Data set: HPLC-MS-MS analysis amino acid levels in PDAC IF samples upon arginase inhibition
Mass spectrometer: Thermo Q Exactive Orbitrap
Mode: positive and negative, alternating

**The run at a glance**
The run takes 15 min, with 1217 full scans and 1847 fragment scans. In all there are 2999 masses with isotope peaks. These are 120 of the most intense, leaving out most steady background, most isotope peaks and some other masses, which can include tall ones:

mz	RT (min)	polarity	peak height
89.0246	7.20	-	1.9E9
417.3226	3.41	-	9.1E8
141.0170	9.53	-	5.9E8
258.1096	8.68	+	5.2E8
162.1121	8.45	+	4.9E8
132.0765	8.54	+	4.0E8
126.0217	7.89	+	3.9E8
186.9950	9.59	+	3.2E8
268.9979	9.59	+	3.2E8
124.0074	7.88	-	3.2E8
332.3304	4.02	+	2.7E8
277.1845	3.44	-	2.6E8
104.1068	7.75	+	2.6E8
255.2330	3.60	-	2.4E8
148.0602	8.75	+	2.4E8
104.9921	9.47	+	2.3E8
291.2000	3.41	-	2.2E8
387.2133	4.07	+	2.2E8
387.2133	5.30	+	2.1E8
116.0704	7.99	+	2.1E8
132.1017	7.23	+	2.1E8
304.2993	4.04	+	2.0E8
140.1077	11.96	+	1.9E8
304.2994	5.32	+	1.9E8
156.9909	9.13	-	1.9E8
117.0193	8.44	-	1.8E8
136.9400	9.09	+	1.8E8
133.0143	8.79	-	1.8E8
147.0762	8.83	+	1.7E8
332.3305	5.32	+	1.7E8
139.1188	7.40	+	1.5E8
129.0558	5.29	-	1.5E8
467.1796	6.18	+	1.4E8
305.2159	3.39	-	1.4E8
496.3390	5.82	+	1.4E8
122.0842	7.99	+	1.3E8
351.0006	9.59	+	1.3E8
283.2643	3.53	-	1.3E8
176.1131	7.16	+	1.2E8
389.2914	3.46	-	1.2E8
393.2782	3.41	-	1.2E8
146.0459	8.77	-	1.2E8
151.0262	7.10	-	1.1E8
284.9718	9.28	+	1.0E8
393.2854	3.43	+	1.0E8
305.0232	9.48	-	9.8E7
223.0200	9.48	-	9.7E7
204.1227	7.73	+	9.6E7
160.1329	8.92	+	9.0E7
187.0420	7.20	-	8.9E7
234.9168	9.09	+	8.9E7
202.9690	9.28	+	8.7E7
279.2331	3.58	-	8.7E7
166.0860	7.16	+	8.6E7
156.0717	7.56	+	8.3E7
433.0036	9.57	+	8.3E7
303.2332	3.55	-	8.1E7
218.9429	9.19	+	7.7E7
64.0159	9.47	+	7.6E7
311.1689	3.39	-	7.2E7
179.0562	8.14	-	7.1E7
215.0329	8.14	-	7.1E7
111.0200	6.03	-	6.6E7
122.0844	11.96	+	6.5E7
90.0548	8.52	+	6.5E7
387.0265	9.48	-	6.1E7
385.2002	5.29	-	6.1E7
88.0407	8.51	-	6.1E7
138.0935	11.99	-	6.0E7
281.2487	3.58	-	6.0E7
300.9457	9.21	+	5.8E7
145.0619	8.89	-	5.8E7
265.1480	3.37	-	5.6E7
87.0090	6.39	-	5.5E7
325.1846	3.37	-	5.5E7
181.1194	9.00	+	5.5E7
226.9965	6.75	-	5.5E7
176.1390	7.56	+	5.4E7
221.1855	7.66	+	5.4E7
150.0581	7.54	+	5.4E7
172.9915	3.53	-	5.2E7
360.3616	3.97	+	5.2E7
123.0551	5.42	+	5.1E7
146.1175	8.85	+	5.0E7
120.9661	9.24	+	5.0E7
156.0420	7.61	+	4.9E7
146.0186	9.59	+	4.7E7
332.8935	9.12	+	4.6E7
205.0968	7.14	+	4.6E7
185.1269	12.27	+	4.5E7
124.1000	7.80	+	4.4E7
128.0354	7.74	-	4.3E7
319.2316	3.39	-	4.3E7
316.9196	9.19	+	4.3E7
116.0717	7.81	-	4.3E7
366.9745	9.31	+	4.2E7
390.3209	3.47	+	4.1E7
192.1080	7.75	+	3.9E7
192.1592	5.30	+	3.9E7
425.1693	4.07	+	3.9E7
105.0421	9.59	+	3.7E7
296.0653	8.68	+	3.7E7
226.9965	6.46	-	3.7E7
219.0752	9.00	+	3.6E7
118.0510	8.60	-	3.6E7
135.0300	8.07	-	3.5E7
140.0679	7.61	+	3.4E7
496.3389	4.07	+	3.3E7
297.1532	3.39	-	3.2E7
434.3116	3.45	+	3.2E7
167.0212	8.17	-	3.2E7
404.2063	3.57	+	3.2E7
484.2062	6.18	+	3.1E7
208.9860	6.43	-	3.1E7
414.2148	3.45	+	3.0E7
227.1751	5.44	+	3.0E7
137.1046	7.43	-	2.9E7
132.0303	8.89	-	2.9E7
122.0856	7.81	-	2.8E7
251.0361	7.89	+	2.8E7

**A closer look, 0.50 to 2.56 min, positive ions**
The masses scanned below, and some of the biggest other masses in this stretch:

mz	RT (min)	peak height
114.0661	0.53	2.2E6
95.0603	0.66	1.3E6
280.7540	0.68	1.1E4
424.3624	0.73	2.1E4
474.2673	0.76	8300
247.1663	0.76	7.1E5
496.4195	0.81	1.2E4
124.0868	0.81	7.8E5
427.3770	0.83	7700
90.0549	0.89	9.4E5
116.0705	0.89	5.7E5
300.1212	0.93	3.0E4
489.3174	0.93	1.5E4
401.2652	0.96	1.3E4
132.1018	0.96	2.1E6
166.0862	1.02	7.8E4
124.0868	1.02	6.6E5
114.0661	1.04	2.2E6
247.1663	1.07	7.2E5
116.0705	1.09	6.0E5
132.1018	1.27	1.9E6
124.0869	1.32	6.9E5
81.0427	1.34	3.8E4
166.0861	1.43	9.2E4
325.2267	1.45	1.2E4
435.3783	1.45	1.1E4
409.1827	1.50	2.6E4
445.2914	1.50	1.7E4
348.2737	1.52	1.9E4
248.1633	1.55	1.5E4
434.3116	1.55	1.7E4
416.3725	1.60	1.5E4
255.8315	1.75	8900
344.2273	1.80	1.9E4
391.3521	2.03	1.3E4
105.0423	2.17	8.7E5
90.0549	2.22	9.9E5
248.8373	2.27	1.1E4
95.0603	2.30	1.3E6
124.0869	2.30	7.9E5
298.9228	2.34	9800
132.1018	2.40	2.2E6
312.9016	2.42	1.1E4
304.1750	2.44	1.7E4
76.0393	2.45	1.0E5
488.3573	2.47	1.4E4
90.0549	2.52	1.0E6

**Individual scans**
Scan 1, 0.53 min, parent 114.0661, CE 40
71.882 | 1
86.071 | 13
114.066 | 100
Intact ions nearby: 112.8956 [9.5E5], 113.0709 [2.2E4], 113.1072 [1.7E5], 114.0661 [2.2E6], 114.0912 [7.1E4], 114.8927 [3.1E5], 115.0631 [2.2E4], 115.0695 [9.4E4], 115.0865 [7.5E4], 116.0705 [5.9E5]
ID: C4H8N3O+; most likely C4H7N3O as [M+H]+. No structure assigned. A better scan would help confirm this. (p = 0.77).
Chance of each structure for C4H7N3O [M+H]+: Creatinine, CN1CC(=O)NC1=N 10%; none of these 90%
Peak assignments: 114.066 = precursor; 86.071 = C3H8N3+ (loss of CO)

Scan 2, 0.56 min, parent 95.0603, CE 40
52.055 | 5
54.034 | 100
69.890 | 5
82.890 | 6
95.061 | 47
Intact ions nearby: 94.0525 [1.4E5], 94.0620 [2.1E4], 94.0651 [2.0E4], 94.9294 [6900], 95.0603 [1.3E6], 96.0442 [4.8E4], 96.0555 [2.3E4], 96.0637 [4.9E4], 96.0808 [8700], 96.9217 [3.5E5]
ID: Ion formula C5H7N2+; adduct and structure open. A better scan would help confirm this. (p = 0.96).
Peak assignments: 95.061 = precursor; 54.034 = C3H4N+ (loss of C2H3N)

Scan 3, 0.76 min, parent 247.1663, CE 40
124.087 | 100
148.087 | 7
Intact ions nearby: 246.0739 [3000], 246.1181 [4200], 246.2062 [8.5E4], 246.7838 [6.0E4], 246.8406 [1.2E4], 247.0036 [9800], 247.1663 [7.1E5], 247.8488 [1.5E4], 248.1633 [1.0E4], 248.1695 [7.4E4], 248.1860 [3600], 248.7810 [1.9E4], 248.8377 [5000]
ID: Tentative composition C12H19N6+. (p = 0.74).
Peak assignments: 148.087 = C8H10N3+ (loss of C4H9N3); 124.087 = C6H10N3+

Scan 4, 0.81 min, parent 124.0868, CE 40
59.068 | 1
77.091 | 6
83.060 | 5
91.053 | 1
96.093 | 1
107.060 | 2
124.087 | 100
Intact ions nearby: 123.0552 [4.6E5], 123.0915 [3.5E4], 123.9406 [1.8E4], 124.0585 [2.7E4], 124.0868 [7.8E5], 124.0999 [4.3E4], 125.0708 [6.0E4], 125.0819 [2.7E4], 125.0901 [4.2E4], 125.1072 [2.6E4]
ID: Ion formula C6H10N3+; adduct and structure open.

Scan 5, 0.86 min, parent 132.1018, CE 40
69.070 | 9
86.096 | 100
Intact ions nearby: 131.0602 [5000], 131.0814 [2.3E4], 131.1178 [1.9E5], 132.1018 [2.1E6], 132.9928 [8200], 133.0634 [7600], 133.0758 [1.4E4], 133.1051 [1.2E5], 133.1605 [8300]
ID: Tentatively Isoleucine, CCC(C)C(N)C(=O)O or a related isomer (C6H13NO2, [M+H]+). (p = 0.53).
Chance of each structure for C6H13NO2 [M+H]+: Isoleucine, CCC(C)C(N)C(=O)O 32%; Leucine, CC(C)CC(N)C(=O)O 9%; Norleucine, CCCCC(N)C(=O)O 3%; none of these 56%
Peak assignments: 86.096 = C5H12N+ (loss of CH2O2); 69.070 = C5H9+ (loss of CH5NO2)

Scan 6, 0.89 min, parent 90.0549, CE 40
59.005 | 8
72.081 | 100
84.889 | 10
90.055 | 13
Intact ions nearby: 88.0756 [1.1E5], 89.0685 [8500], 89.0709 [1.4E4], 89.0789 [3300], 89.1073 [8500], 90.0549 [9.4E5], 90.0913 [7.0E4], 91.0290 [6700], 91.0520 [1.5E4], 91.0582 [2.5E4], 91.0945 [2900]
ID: Ion formula C3H8NO2+; adduct and structure open. Much of the strong signal is not assigned to this ion.

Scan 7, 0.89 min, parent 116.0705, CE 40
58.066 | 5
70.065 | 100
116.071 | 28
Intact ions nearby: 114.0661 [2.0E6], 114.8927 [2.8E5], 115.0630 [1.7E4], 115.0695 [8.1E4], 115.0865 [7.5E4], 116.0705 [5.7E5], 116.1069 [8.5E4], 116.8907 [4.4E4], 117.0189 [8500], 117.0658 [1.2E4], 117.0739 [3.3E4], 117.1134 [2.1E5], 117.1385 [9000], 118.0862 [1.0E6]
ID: C5H10NO2+; most likely C5H9NO2 as [M+H]+. No structure assigned. (p = 0.75). Likely class: Carboxylic acids and derivatives.
Chance of each structure for C5H9NO2 [M+H]+: Proline, O=C(O)C1CCCN1 34%; Allylglycine, C=CCC(N)C(=O)O 3%; none of these 63%
Peak assignments: 116.071 = precursor; 70.065 = C4H8N+ (loss of CH2O2); 58.066 = C3H8N+ (loss of C2H2O2)

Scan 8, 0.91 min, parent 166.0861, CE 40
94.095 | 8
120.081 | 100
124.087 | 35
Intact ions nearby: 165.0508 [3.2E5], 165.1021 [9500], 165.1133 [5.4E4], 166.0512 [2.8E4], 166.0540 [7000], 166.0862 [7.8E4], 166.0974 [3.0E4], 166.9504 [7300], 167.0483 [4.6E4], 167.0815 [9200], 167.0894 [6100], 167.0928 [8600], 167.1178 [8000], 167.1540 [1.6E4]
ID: C9H12NO2+; most likely C9H11NO2 as [M+H]+. No structure assigned. (p = 0.81) The spectrum may be mixed.
Chance of each structure for C9H11NO2 [M+H]+: Phenylalanine, NC(Cc1ccccc1)C(=O)O 11%; none of these 89%
Peak assignments: 120.081 = C8H10N+ (loss of CH2O2)

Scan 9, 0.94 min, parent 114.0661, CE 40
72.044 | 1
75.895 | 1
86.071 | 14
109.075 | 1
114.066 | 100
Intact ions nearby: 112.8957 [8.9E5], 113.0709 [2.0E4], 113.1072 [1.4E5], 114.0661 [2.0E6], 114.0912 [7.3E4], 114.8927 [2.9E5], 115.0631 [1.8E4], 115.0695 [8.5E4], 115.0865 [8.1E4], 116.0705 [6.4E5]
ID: C4H8N3O+; most likely C4H7N3O as [M+H]+. No structure assigned. (p = 0.89).
Chance of each structure for C4H7N3O [M+H]+: Creatinine, Cn1cc(O)nc1N 25%; none of these 75%
Peak assignments: 114.066 = precursor; 86.071 = C3H8N3+ (loss of CO); 72.044 = C3H6NO+ (loss of CH2N2)

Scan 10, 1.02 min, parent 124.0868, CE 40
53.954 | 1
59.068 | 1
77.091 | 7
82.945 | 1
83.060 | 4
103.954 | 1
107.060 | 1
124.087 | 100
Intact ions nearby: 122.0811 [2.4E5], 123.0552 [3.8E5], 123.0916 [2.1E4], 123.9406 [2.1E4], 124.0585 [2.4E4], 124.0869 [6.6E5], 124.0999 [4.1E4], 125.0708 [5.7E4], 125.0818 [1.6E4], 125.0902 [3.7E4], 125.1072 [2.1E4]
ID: Ion formula C6H10N3+; adduct and structure open.

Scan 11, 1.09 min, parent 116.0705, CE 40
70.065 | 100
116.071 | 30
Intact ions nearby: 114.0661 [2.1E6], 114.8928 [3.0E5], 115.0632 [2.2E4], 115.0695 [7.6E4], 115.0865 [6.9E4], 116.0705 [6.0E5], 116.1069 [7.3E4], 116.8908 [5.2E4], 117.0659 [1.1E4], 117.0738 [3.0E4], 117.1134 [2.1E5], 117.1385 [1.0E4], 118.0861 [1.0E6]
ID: C5H10NO2+; most likely C5H9NO2 as [M+H]+. No structure assigned. (p = 0.77).
Chance of each structure for C5H9NO2 [M+H]+: Proline, O=C(O)C1CCCN1 34%; Allylglycine, C=CCC(N)C(=O)O 3%; none of these 63%
Peak assignments: 116.071 = precursor; 70.065 = C4H8N+ (loss of CH2O2)

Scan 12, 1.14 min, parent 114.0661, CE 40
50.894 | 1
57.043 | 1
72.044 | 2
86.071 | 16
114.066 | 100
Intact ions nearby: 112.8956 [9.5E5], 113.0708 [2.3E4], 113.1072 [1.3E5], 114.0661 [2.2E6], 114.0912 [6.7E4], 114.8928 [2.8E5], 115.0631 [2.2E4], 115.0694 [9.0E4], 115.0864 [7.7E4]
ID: C4H8N3O+; most likely C4H7N3O as [M+H]+. No structure assigned. (p = 0.89).
Chance of each structure for C4H7N3O [M+H]+: Creatinine, Cn1cc(O)nc1N 31%; none of these 69%
Peak assignments: 114.066 = precursor; 86.071 = C3H8N3+ (loss of CO); 72.044 = C3H6NO+ (loss of CH2N2)

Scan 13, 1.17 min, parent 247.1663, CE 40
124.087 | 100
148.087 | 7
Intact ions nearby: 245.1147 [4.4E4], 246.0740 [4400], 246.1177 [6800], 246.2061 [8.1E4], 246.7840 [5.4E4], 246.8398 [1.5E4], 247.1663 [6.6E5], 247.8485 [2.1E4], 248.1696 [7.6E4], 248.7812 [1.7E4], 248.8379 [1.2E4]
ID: Tentative composition C12H19N6+. (p = 0.74).
Peak assignments: 148.087 = C8H10N3+ (loss of C4H9N3); 124.087 = C6H10N3+

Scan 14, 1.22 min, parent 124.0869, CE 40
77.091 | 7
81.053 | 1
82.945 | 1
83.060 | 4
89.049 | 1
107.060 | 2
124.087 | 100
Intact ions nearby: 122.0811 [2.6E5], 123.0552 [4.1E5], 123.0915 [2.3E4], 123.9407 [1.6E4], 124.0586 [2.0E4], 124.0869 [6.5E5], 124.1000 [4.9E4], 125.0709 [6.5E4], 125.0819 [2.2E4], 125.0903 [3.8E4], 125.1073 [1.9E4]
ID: Ion formula C6H10N3+; adduct and structure open.

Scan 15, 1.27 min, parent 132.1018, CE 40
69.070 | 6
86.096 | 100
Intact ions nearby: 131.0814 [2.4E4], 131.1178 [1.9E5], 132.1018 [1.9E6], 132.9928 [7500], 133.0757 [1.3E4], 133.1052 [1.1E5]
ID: Tentatively Isoleucine, CCC(C)C(N)C(=O)O or a related isomer (C6H13NO2, [M+H]+). (p = 0.53).
Chance of each structure for C6H13NO2 [M+H]+: Isoleucine, CCC(C)C(N)C(=O)O 32%; Leucine, CC(C)CC(N)C(=O)O 9%; Norleucine, CCCCC(N)C(=O)O 3%; none of these 56%
Peak assignments: 86.096 = C5H12N+ (loss of CH2O2); 69.070 = C5H9+ (loss of CH5NO2)

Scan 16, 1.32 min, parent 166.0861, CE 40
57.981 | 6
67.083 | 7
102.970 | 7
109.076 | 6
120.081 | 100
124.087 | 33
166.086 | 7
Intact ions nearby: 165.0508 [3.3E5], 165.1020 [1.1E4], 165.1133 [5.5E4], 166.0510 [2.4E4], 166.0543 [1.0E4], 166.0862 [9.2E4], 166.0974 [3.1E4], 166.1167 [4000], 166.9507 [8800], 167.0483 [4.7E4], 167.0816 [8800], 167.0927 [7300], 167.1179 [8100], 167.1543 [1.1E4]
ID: Tentatively Phenylalanine, NC(Cc1ccccc1)C(=O)O or a related isomer (C9H11NO2, [M+H]+). (p = 0.66). Likely class: Carboxylic acids and derivatives.
Chance of each structure for C9H11NO2 [M+H]+: Phenylalanine, NC(Cc1ccccc1)C(=O)O 44%; none of these 56%
Peak assignments: 166.086 = precursor; 120.081 = C8H10N+ (loss of CH2O2)

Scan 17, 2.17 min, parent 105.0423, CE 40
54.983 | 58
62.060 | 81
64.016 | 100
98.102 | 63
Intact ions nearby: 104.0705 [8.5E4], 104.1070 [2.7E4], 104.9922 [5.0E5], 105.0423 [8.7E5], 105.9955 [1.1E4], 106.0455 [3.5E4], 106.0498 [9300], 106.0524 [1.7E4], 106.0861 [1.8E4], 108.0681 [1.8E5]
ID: Tentative composition C4H6N2Na+. Much of the strong signal is not assigned to this ion.

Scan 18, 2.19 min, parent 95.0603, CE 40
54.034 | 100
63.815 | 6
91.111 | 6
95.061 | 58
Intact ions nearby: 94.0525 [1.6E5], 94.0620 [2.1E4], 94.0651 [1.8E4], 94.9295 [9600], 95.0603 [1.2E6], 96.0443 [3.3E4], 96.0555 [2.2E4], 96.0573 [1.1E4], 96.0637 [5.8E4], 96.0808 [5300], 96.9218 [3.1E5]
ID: Ion formula C5H7N2+; adduct and structure open. (p = 0.99).
Peak assignments: 95.061 = precursor; 54.034 = C3H4N+ (loss of C2H3N)

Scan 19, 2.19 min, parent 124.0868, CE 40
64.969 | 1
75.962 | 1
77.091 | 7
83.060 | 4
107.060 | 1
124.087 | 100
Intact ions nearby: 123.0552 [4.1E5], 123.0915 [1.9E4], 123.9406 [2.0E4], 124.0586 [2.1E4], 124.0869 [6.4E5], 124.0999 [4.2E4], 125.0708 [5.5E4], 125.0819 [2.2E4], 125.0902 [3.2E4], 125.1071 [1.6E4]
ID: Ion formula C6H10N3+; adduct and structure open.

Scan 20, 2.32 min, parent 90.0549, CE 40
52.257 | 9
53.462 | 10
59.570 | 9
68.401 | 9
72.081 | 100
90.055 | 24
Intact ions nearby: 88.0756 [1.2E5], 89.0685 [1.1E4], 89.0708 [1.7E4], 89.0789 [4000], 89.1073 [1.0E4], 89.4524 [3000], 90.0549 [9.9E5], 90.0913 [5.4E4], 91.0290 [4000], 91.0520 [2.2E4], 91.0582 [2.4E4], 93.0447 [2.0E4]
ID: Ion formula C3H8NO2+; adduct and structure open. A better scan would help confirm this. Much of the strong signal is not assigned to this ion.

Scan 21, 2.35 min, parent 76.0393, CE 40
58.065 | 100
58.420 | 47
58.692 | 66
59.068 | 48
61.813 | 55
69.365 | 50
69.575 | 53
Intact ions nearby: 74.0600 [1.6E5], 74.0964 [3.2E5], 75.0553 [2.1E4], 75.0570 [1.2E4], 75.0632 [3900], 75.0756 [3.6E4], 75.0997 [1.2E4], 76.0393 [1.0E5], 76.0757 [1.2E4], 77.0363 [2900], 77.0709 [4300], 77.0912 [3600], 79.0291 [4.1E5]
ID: Tentative composition C2H6NO2+. Much of the strong signal is not assigned to this ion.

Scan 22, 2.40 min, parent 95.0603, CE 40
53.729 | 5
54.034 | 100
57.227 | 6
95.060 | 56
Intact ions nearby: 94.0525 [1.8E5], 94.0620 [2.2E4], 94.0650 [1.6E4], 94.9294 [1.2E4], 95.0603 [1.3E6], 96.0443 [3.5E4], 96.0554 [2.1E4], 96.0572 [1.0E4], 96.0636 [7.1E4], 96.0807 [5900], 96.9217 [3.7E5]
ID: Ion formula C5H7N2+; adduct and structure open. A better scan would help confirm this. (p = 0.98).
Peak assignments: 95.060 = precursor; 54.034 = C3H4N+ (loss of C2H3N)

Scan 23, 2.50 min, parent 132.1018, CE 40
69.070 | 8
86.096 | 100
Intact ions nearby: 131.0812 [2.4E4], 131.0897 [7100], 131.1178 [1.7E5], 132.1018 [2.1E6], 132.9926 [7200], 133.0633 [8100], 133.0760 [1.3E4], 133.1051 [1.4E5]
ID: Tentatively Isoleucine, CCC(C)C(N)C(=O)O or a related isomer (C6H13NO2, [M+H]+). (p = 0.53).
Chance of each structure for C6H13NO2 [M+H]+: Isoleucine, CCC(C)C(N)C(=O)O 32%; Leucine, CC(C)CC(N)C(=O)O 9%; Norleucine, CCCCC(N)C(=O)O 3%; none of these 56%
Peak assignments: 86.096 = C5H12N+ (loss of CH2O2); 69.070 = C5H9+ (loss of CH5NO2)

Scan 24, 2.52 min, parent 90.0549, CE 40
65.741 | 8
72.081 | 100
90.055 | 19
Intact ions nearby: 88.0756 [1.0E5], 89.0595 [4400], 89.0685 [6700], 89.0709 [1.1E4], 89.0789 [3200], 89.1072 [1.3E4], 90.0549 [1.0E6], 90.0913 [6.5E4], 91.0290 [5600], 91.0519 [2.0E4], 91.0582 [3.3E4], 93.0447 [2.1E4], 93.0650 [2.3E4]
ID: Ion formula C3H8NO2+; adduct and structure open. A better scan would help confirm this. Much of the strong signal is not assigned to this ion.

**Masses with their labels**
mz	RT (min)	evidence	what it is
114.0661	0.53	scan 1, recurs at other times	probably C4H7N3O [M+H]+ (perhaps background, or a peak's tail)
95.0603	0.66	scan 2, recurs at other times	probably C5H7N2+ (perhaps background, or a peak's tail)
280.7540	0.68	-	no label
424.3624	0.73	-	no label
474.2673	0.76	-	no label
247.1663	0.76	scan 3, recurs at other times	tentatively C12H19N6+ (perhaps background, or a peak's tail)
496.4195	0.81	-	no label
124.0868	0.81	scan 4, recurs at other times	probably C6H10N3+ (perhaps background, or a peak's tail)
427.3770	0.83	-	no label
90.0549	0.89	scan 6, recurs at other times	probably C3H8NO2+ (the spectrum may be mixed) (perhaps background, or a peak's tail)
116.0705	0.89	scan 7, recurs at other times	probably C5H9NO2 [M+H]+ (perhaps background, or a peak's tail)
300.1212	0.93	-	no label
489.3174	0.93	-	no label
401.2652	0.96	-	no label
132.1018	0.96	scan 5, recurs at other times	tentatively Isoleucine or an isomer, C6H13NO2 [M+H]+ (perhaps background, or a peak's tail)
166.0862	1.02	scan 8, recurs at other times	probably C9H11NO2 [M+H]+ (the spectrum may be mixed) (perhaps background, or a peak's tail)
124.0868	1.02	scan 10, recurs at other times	probably C6H10N3+ (perhaps background, or a peak's tail)
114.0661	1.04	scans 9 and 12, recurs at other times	probably C4H7N3O [M+H]+ (perhaps background, or a peak's tail)
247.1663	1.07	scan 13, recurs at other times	tentatively C12H19N6+ (perhaps background, or a peak's tail)
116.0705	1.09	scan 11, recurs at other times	probably C5H9NO2 [M+H]+ (perhaps background, or a peak's tail)
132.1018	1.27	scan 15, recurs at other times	tentatively Isoleucine or an isomer, C6H13NO2 [M+H]+ (perhaps background, or a peak's tail)
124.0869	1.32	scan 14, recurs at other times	probably C6H10N3+ (perhaps background, or a peak's tail)
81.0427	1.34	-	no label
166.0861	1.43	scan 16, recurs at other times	tentatively Phenylalanine or an isomer, C9H11NO2 [M+H]+ (perhaps background, or a peak's tail)
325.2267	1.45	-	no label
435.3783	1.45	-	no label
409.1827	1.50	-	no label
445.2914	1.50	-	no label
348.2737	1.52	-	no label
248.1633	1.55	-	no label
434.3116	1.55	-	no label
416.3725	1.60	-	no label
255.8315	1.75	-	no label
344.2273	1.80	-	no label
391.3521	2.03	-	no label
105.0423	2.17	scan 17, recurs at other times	tentatively C4H6N2Na+ (the spectrum may be mixed) (perhaps background, or a peak's tail)
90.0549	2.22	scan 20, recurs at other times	probably C3H8NO2+ (the spectrum may be mixed) (perhaps background, or a peak's tail)
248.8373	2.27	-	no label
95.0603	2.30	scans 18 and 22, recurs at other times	C5H7N2+ (perhaps background, or a peak's tail)
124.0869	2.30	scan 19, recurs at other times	probably C6H10N3+ (perhaps background, or a peak's tail)
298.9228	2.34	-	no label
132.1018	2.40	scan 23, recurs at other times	tentatively Isoleucine or an isomer, C6H13NO2 [M+H]+ (perhaps background, or a peak's tail)
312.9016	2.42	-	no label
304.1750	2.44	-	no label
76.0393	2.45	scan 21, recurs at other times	tentatively C2H6NO2+ (the spectrum may be mixed) (perhaps background, or a peak's tail)
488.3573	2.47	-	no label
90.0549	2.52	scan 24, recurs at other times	probably C3H8NO2+ (the spectrum may be mixed) (perhaps background, or a peak's tail)